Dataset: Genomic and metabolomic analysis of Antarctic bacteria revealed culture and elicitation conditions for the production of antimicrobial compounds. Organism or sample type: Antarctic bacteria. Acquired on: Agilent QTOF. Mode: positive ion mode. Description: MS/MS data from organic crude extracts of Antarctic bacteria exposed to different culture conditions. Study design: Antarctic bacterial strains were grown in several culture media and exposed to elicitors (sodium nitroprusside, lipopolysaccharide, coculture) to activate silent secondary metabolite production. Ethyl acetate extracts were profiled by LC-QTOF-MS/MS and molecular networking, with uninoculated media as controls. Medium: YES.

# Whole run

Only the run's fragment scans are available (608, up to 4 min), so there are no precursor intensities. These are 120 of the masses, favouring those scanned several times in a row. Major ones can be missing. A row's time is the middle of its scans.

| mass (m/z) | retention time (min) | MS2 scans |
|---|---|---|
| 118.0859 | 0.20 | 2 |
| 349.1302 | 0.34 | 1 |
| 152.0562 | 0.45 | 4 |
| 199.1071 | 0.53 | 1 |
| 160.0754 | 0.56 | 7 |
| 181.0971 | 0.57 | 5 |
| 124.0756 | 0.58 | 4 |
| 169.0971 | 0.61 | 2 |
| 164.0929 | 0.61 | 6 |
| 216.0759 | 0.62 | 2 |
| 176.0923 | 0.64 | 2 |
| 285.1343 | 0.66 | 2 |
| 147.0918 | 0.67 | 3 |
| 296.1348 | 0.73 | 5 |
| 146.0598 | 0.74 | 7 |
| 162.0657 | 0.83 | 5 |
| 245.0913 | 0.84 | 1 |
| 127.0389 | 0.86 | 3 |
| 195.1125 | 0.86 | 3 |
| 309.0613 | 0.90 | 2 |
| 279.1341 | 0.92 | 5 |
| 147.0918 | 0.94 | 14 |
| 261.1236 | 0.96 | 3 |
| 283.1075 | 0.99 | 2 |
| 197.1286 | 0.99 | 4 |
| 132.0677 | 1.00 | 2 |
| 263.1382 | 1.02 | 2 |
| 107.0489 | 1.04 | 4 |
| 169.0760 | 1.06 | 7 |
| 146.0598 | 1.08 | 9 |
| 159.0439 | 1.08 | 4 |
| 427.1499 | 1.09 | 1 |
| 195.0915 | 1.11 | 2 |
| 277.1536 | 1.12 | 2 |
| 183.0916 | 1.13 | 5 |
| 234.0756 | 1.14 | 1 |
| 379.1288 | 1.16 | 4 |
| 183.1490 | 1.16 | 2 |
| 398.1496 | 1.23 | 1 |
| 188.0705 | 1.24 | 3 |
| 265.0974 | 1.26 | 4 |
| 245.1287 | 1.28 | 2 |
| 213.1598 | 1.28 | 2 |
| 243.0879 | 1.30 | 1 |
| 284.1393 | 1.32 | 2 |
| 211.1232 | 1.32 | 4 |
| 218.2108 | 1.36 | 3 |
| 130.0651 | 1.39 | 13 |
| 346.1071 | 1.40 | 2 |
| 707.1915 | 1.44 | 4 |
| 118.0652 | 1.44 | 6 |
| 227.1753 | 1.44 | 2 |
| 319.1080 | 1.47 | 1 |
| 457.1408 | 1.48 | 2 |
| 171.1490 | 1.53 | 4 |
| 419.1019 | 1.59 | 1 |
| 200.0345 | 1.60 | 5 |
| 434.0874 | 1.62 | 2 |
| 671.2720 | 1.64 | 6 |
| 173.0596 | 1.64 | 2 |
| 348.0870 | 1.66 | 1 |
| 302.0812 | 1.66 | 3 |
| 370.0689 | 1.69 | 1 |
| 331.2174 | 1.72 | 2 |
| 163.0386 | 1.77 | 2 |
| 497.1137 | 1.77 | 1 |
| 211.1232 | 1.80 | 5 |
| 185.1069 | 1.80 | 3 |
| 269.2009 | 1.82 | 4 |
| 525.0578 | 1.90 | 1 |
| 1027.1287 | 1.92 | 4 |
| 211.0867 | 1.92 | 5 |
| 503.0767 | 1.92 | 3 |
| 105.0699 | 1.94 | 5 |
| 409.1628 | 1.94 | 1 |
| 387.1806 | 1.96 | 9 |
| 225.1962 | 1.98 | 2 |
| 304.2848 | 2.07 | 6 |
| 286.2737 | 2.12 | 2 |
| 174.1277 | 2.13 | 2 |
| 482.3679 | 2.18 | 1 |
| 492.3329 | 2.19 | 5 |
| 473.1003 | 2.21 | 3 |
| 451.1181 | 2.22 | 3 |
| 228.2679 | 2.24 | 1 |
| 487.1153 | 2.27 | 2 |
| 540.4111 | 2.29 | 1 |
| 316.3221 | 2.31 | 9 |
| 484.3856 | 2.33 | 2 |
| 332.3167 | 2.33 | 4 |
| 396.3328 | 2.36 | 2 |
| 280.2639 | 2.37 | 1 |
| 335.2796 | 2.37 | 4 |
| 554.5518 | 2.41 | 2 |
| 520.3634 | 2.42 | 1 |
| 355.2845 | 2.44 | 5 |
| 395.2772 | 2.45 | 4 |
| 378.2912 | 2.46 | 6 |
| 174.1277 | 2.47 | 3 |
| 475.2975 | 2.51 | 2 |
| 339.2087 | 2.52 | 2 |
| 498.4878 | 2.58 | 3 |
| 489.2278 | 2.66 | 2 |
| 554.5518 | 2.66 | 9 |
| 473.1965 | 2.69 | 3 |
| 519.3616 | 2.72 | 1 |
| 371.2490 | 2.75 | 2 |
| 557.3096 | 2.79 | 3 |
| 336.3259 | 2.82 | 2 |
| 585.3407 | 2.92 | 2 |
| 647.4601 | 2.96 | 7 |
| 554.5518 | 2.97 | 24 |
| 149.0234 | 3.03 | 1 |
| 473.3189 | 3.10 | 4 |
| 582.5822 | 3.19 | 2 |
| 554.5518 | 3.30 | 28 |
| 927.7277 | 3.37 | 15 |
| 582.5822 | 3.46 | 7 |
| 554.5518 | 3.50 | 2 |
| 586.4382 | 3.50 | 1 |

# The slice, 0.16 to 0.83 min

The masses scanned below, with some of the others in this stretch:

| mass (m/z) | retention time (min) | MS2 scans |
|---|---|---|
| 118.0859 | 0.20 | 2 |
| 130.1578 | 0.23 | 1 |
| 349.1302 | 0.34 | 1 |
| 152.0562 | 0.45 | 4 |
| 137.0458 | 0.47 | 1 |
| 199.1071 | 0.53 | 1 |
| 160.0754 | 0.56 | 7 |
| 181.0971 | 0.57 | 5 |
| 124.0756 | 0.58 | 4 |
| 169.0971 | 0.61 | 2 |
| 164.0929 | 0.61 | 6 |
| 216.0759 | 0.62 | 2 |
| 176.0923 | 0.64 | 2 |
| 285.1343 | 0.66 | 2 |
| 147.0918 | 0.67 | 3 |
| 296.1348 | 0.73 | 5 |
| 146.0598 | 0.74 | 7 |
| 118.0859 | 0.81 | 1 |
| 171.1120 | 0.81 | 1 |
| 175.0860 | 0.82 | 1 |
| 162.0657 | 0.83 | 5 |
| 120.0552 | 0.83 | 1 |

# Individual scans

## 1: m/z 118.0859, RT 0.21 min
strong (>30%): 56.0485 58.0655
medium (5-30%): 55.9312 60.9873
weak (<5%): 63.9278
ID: The ion is C5H12NO2+.
Assigned peaks:
m/z 56.0485 C3H6N+ (C2H6O2 lost)
m/z 58.0655 C3H8N+ (C2H4O2 lost)

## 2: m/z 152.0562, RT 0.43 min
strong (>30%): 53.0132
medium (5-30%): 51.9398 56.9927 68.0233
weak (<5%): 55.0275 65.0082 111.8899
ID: The ion is C5H6N5O+.
Assigned peaks:
m/z 53.0132 C2HN2+ (C3H5N3O lost)
m/z 55.0275 C2H3N2+ (C3H3N3O lost)

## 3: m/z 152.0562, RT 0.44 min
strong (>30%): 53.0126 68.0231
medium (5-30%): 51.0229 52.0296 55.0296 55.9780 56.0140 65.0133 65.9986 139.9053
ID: The ion is C5H6N5O+.
Assigned peaks:
m/z 53.0126 C2HN2+ (C3H5N3O lost)
m/z 55.0296 C2H3N2+ (C3H3N3O lost)
m/z 56.0140 C2H2NO+ (C3H4N4 lost)
m/z 65.0133 C3HN2+ (C2H5N3O lost)
m/z 65.9986 C3NO+ (C2H6N4 lost)

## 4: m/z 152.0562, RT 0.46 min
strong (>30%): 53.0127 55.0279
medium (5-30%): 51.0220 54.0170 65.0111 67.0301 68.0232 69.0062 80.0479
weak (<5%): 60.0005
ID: The ion is C5H6N5O+.
Assigned peaks:
m/z 53.0127 C2HN2+ (C3H5N3O lost)
m/z 55.0279 C2H3N2+ (C3H3N3O lost)
m/z 67.0301 C3H3N2+ (C2H3N3O lost)

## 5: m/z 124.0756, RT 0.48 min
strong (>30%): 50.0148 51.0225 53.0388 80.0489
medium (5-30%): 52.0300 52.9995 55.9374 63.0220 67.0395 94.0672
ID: C7H10NO+; most likely C7H9NO as [M+H]+. No structure assigned. Class: Pyridines and derivatives.
Assigned peaks:
m/z 51.0225 C4H3+ (C3H7NO lost)
m/z 53.0388 C4H5+ (C3H5NO lost)
m/z 63.0220 C5H3+ (C2H7NO lost)
m/z 80.0489 C5H6N+ (C2H4O lost)

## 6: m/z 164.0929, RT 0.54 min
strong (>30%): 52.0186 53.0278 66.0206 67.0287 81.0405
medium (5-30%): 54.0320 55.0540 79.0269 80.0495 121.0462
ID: C7H10N5+; most likely C7H9N5 as [M+H]+. No structure assigned.
Assigned peaks:
m/z 52.0186 C3H2N+
m/z 54.0320 C3H4N+
m/z 55.0540 C4H7+
m/z 67.0287 C3H3N2+ (C4H7N3 lost)
m/z 80.0495 C5H6N+ (C2H4N4 lost)
Structure candidates, most likely first:
43% 6-dimethylaminopurine, CN(C)c1ncnc2nc[nH]c12 as [M+H]+
10% 3,9-dimethyladenine, Cn1cnc2c(N)nc[n+](C)c21 as [M]+
47% not listed

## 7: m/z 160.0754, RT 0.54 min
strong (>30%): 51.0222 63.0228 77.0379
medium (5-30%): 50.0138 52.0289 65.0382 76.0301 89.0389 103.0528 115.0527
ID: The ion is C10H10NO+.
Assigned peaks:
m/z 51.0222 C4H3+
m/z 63.0228 C5H3+ (C5H7NO lost)
m/z 65.0382 C5H5+ (C5H5NO lost)
m/z 77.0379 C6H5+ (C4H5NO lost)
m/z 89.0389 C7H5+ (C3H5NO lost)
m/z 103.0528 C8H7+ (C2H3NO lost)
m/z 115.0527 C9H7+ (CH3NO lost)

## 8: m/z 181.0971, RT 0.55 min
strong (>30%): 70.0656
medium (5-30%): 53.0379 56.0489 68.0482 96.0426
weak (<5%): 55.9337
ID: The ion is C9H13N2O2+.
Assigned peaks:
m/z 53.0379 C4H5+
m/z 56.0489 C3H6N+
m/z 68.0482 C4H6N+
m/z 70.0656 C4H8N+
m/z 96.0426 C5H6NO+ (C4H7NO lost)

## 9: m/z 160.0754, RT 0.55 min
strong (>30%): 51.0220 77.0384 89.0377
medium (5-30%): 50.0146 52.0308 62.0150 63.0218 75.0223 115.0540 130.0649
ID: The ion is C10H10NO+.
Assigned peaks:
m/z 51.0220 C4H3+
m/z 63.0218 C5H3+ (C5H7NO lost)
m/z 77.0384 C6H5+ (C4H5NO lost)
m/z 89.0377 C7H5+ (C3H5NO lost)
m/z 115.0540 C9H7+ (CH3NO lost)
m/z 130.0649 C9H8N+ (CH2O lost)

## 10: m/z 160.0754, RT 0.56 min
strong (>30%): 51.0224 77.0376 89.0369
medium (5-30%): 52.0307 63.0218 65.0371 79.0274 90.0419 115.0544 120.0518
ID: The ion is C10H10NO+.
Assigned peaks:
m/z 51.0224 C4H3+
m/z 63.0218 C5H3+ (C5H7NO lost)
m/z 65.0371 C5H5+ (C5H5NO lost)
m/z 77.0376 C6H5+ (C4H5NO lost)
m/z 89.0369 C7H5+ (C3H5NO lost)
m/z 115.0544 C9H7+ (CH3NO lost)

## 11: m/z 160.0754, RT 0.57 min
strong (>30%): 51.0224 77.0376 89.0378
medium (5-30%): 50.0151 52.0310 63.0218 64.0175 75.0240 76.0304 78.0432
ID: C10H10NO+; most likely C10H9NO as [M+H]+. No structure assigned.
Assigned peaks:
m/z 51.0224 C4H3+
m/z 63.0218 C5H3+ (C5H7NO lost)
m/z 64.0175 C4H2N+ (C6H8O lost)
m/z 77.0376 C6H5+ (C4H5NO lost)
m/z 89.0378 C7H5+ (C3H5NO lost)

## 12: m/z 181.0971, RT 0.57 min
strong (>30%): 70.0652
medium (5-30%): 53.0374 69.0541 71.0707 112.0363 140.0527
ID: The ion is C9H13N2O2+.
Assigned peaks:
m/z 53.0374 C4H5+
m/z 70.0652 C4H8N+

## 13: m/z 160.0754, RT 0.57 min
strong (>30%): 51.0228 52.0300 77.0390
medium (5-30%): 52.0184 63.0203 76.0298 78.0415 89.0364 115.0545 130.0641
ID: The ion is C10H10NO+.
Assigned peaks:
m/z 51.0228 C4H3+
m/z 52.0184 C3H2N+
m/z 77.0390 C6H5+ (C4H5NO lost)
m/z 115.0545 C9H7+ (CH3NO lost)
m/z 130.0641 C9H8N+ (CH2O lost)

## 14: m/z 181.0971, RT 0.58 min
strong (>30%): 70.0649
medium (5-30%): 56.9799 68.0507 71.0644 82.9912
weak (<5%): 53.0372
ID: The ion is C9H13N2O2+.
Assigned peaks:
m/z 53.0372 C4H5+
m/z 68.0507 C4H6N+
m/z 70.0649 C4H8N+

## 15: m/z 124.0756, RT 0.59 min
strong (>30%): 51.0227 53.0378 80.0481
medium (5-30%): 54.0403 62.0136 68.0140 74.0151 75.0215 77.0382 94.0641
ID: C7H10NO+; most likely C7H9NO as [M+H]+. No structure assigned.
Assigned peaks:
m/z 51.0227 C4H3+ (C3H7NO lost)
m/z 53.0378 C4H5+ (C3H5NO lost)
m/z 68.0140 C3H2NO+ (C4H8 lost)
m/z 77.0382 C6H5+ (CH5NO lost)
m/z 80.0481 C5H6N+ (C2H4O lost)
m/z 94.0641 C6H8N+ (CH2O lost)

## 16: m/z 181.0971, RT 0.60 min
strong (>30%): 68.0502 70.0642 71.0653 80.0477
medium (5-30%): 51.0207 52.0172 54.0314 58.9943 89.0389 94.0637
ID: The ion is C9H13N2O2+.
Assigned peaks:
m/z 52.0172 C3H2N+
m/z 68.0502 C4H6N+
m/z 70.0642 C4H8N+
m/z 80.0477 C5H6N+
m/z 89.0389 C7H5+ (C2H8N2O2 lost)
m/z 94.0637 C6H8N+ (C3H5NO2 lost)

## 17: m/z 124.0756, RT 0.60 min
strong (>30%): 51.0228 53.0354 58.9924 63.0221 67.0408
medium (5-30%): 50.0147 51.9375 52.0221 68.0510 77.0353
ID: C7H10NO+; most likely C7H9NO as [M+H]+. No structure assigned.
Assigned peaks:
m/z 51.0228 C4H3+ (C3H7NO lost)
m/z 63.0221 C5H3+ (C2H7NO lost)
Structure candidates for C7H9NO [M+H]+, most likely first:
34% 4-Methoxyaniline, COc1ccc(N)cc1
12% 4-amino-2-methylphenol, Cc1cc(N)ccc1O
4% 6-methyl-2-pyridinemethanol, Cc1cccc(CO)n1
50% not listed

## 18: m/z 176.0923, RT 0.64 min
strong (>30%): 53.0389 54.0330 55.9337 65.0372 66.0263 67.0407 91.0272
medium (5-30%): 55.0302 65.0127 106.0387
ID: C8H10N5+; most likely C8H9N5 as [M+H]+. No structure assigned.
Assigned peaks:
m/z 53.0389 C4H5+
m/z 54.0330 C3H4N+
m/z 55.0302 C2H3N2+
m/z 65.0127 C3HN2+
m/z 65.0372 C5H5+
m/z 91.0272 C5H3N2+ (C3H7N3 lost)
m/z 106.0387 C5H4N3+ (C3H6N2 lost)

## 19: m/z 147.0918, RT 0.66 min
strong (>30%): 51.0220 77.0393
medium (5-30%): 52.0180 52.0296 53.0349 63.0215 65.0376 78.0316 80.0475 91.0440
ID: Tentatively Dimethylbenzimidazole, Cc1cc2nc[nH]c2cc1C (C9H10N2, [M+H]+).
Assigned peaks:
m/z 51.0220 C4H3+ (C5H8N2 lost)
m/z 52.0180 C3H2N+ (C6H9N lost)
m/z 63.0215 C5H3+ (C4H8N2 lost)
m/z 65.0376 C5H5+ (C4H6N2 lost)
m/z 77.0393 C6H5+ (C3H6N2 lost)
Structure candidates for C9H10N2 [M+H]+, most likely first:
51% Dimethylbenzimidazole, Cc1cc2nc[nH]c2cc1C
6% 1,3-Dimethylpyrrolo[1,2-a]pyrazine, Cc1cn2cccc2c(C)n1
5% 3,4-Dimethylpyrrolo[1,2-a]pyrazine, Cc1ncc2cccn2c1C
38% not listed

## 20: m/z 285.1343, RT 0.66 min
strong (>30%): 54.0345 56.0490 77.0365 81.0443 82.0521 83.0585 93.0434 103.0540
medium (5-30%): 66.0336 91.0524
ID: Low-mass fragments fit 56.0490 C3H6N+, 54.0345 C3H4N+. Ranked ion formulas (unconfirmed): C14H22ClN2O2+, score 0.14. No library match.

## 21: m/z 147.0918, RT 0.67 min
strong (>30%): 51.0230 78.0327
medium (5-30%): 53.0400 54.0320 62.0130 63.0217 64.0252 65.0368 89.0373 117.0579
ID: C9H11N2+; most likely C9H10N2 as [M+H]+. No structure assigned.
Assigned peaks:
m/z 51.0230 C4H3+ (C5H8N2 lost)
m/z 53.0400 C4H5+ (C5H6N2 lost)
m/z 54.0320 C3H4N+ (C6H7N lost)
m/z 63.0217 C5H3+ (C4H8N2 lost)
m/z 65.0368 C5H5+ (C4H6N2 lost)
m/z 78.0327 C5H4N+ (C4H7N lost)
m/z 89.0373 C7H5+ (C2H6N2 lost)
Structure candidates for C9H10N2 [M+H]+, most likely first:
49% Dimethylbenzimidazole, Cc1cc2nc[nH]c2cc1C
6% 1,3-Dimethylpyrrolo[1,2-a]pyrazine, Cc1cn2cccc2c(C)n1
5% 3,4-Dimethylpyrrolo[1,2-a]pyrazine, Cc1ncc2cccn2c1C
40% not listed

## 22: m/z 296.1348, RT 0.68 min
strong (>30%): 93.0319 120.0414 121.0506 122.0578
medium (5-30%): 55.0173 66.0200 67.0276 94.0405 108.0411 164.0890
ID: [M+H]+ of C12H17N5O4, probably N6,N6-Dimethyladenosine, CN(C)c1ncnc2c1ncn2C1OC(CO)C(O)C1O.
Assigned peaks:
m/z 55.0173 C3H3O+
m/z 67.0276 C3H3N2+
m/z 94.0405 C4H4N3+
Structure candidates for C12H17N5O4 [M+H]+, most likely first:
76% N6,N6-Dimethyladenosine, CN(C)c1ncnc2c1ncn2C1OC(CO)C(O)C1O
24% not listed

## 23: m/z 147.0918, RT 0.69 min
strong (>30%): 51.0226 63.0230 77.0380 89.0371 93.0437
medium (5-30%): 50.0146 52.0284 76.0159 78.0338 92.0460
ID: Tentatively Dimethylbenzimidazole, Cc1cc2nc[nH]c2cc1C (C9H10N2, [M+H]+).
Assigned peaks:
m/z 51.0226 C4H3+ (C5H8N2 lost)
m/z 63.0230 C5H3+ (C4H8N2 lost)
m/z 77.0380 C6H5+ (C3H6N2 lost)
m/z 78.0338 C5H4N+ (C4H7N lost)
m/z 89.0371 C7H5+ (C2H6N2 lost)
m/z 93.0437 C5H5N2+ (C4H6 lost)
Structure candidates for C9H10N2 [M+H]+, most likely first:
51% Dimethylbenzimidazole, Cc1cc2nc[nH]c2cc1C
6% 1,3-Dimethylpyrrolo[1,2-a]pyrazine, Cc1cn2cccc2c(C)n1
5% 3,4-Dimethylpyrrolo[1,2-a]pyrazine, Cc1ncc2cccn2c1C
38% not listed

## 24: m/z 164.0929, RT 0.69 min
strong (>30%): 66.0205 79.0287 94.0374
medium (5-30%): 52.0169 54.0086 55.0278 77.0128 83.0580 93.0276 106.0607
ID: C7H10N5+; most likely C7H9N5 as [M+H]+. No structure assigned.
Assigned peaks:
m/z 52.0169 C3H2N+
m/z 55.0278 C2H3N2+
m/z 77.0128 C4HN2+ (C3H9N3 lost)
m/z 79.0287 C4H3N2+ (C3H7N3 lost)
Structure candidates for C7H9N5 [M+H]+, most likely first:
40% 6-dimethylaminopurine, CN(C)c1ncnc2nc[nH]c12
60% not listed

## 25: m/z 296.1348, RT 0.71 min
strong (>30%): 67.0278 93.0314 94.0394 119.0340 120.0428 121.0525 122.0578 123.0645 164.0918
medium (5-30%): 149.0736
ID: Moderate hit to N6,N6-Dimethyladenosine, CN(C)c1ncnc2c1ncn2C1OC(CO)C(O)C1O; C12H17N5O4 as [M+H]+. The formula is firmer than the structure.
Assigned peaks:
m/z 67.0278 C3H3N2+
m/z 94.0394 C4H4N3+

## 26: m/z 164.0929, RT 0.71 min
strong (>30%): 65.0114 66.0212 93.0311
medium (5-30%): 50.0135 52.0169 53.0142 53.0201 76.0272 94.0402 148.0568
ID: Tentatively 6-dimethylaminopurine, CN(C)c1ncnc2nc[nH]c12 (C7H9N5, [M+H]+).
Assigned peaks:
m/z 52.0169 C3H2N+
m/z 53.0142 C2HN2+
m/z 94.0402 C4H4N3+ (C3H6N2 lost)
Structure candidates for C7H9N5 [M+H]+, most likely first:
54% 6-dimethylaminopurine, CN(C)c1ncnc2nc[nH]c12
46% not listed

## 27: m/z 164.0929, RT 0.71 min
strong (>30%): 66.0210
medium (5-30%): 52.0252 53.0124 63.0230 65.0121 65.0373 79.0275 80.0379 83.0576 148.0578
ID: [M+H]+ of C7H9N5, probably 6-dimethylaminopurine, CN(C)c1ncnc2nc[nH]c12.
Assigned peaks:
m/z 53.0124 C2HN2+
m/z 65.0121 C3HN2+ (C4H9N3 lost)
m/z 79.0275 C4H3N2+ (C3H7N3 lost)
Structure candidates for C7H9N5 [M+H]+, most likely first:
82% 6-dimethylaminopurine, CN(C)c1ncnc2nc[nH]c12
18% not listed

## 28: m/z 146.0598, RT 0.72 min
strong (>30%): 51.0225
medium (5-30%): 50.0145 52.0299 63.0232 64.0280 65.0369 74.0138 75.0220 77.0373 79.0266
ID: The ion is C9H8NO+.
Assigned peaks:
m/z 51.0225 C4H3+ (C5H5NO lost)
m/z 63.0232 C5H3+ (C4H5NO lost)
m/z 65.0369 C5H5+ (C4H3NO lost)
m/z 77.0373 C6H5+ (C3H3NO lost)

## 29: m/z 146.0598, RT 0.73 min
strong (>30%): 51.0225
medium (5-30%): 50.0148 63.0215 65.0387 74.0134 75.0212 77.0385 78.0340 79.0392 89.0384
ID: The ion is C9H8NO+.
Assigned peaks:
m/z 51.0225 C4H3+ (C5H5NO lost)
m/z 63.0215 C5H3+ (C4H5NO lost)
m/z 65.0387 C5H5+ (C4H3NO lost)
m/z 77.0385 C6H5+ (C3H3NO lost)
m/z 78.0340 C5H4N+ (C4H4O lost)
m/z 89.0384 C7H5+ (C2H3NO lost)

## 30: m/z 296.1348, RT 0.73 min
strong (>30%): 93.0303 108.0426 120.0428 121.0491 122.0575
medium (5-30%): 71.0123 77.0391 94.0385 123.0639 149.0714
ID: [M+H]+ of C12H17N5O4, probably N6,N6-Dimethyladenosine, CN(C)c1ncnc2c1ncn2C1OC(CO)C(O)C1O.
Assigned peaks:
m/z 71.0123 C3H3O2+
m/z 77.0391 C6H5+
m/z 94.0385 C4H4N3+
m/z 123.0639 C4H11O4+
m/z 149.0714 C8H9N2O+
Structure candidates for C12H17N5O4 [M+H]+, most likely first:
74% N6,N6-Dimethyladenosine, CN(C)c1ncnc2c1ncn2C1OC(CO)C(O)C1O
26% not listed

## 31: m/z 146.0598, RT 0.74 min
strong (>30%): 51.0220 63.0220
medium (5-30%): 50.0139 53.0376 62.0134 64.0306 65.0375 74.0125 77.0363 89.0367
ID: The ion is C9H8NO+.
Assigned peaks:
m/z 51.0220 C4H3+ (C5H5NO lost)
m/z 53.0376 C4H5+ (C5H3NO lost)
m/z 63.0220 C5H3+ (C4H5NO lost)
m/z 65.0375 C5H5+ (C4H3NO lost)
m/z 89.0367 C7H5+ (C2H3NO lost)

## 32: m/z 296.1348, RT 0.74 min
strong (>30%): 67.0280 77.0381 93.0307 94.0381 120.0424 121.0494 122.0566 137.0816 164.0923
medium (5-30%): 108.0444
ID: [M+H]+ of C12H17N5O4, probably N6,N6-Dimethyladenosine, CN(C)c1ncnc2c1ncn2C1OC(CO)C(O)C1O.
Assigned peaks:
m/z 67.0280 C3H3N2+
m/z 77.0381 C6H5+
m/z 94.0381 C4H4N3+
m/z 108.0444 C6H6NO+
m/z 164.0923 C7H10N5+ (*n1cnc2c(N(C)C)ncnc21)
Structure candidates for C12H17N5O4 [M+H]+, most likely first:
79% N6,N6-Dimethyladenosine, CN(C)c1ncnc2c1ncn2C1OC(CO)C(O)C1O
21% not listed

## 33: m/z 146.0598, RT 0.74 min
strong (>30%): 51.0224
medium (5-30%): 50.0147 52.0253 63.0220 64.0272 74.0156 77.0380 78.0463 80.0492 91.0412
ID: The ion is C9H8NO+.
Assigned peaks:
m/z 51.0224 C4H3+ (C5H5NO lost)
m/z 63.0220 C5H3+ (C4H5NO lost)
m/z 77.0380 C6H5+ (C3H3NO lost)
m/z 80.0492 C5H6N+ (C4H2O lost)

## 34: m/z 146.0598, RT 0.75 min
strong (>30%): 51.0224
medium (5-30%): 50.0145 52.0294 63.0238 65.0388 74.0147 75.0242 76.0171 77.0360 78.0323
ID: The ion is C9H8NO+.
Assigned peaks:
m/z 51.0224 C4H3+ (C5H5NO lost)
m/z 63.0238 C5H3+ (C4H5NO lost)
m/z 65.0388 C5H5+ (C4H3NO lost)
m/z 78.0323 C5H4N+ (C4H4O lost)

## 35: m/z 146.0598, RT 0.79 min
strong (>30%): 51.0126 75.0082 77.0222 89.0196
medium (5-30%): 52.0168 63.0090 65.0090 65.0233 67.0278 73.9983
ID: Ion formula probably C9H8NO+. A better scan would help confirm this. Some main peaks are unassigned, so the spectrum may be mixed.

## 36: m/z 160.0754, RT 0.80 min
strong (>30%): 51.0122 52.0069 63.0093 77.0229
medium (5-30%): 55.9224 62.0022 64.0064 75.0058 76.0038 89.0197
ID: Ion formula probably C10H10NO+. A better scan would help confirm this. Some main peaks are unassigned, so the spectrum may be mixed.

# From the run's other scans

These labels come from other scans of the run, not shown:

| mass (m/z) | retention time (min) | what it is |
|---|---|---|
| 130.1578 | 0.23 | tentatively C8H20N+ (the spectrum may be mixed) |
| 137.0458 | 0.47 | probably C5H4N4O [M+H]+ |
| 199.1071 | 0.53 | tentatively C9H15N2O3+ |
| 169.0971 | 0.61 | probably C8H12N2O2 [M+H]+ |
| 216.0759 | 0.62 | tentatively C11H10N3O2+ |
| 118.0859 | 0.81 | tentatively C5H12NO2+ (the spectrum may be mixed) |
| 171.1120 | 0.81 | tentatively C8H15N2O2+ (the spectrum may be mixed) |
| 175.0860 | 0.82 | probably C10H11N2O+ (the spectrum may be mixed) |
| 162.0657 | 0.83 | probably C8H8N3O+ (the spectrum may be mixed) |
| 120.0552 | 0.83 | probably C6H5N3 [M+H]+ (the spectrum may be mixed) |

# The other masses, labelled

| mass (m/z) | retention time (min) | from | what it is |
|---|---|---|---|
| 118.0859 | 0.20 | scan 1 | C5H12NO2+ |
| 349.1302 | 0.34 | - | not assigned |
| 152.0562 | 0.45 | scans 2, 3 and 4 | C5H6N5O+ |
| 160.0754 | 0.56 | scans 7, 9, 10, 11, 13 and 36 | probably C10H9NO [M+H]+ |
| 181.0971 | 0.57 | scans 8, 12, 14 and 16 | C9H13N2O2+ |
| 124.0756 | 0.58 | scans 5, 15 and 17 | probably C7H9NO [M+H]+ |
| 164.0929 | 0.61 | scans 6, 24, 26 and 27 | likely 6-dimethylaminopurine, C7H9N5 [M+H]+ |
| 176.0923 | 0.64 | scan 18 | probably C8H9N5 [M+H]+ |
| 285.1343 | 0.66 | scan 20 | not assigned |
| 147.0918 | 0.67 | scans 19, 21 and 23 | tentatively Dimethylbenzimidazole, C9H10N2 [M+H]+ |
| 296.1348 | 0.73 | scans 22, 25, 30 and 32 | likely N6,N6-Dimethyladenosine, C12H17N5O4 [M+H]+ |
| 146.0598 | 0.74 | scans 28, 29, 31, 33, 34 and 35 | C9H8NO+ |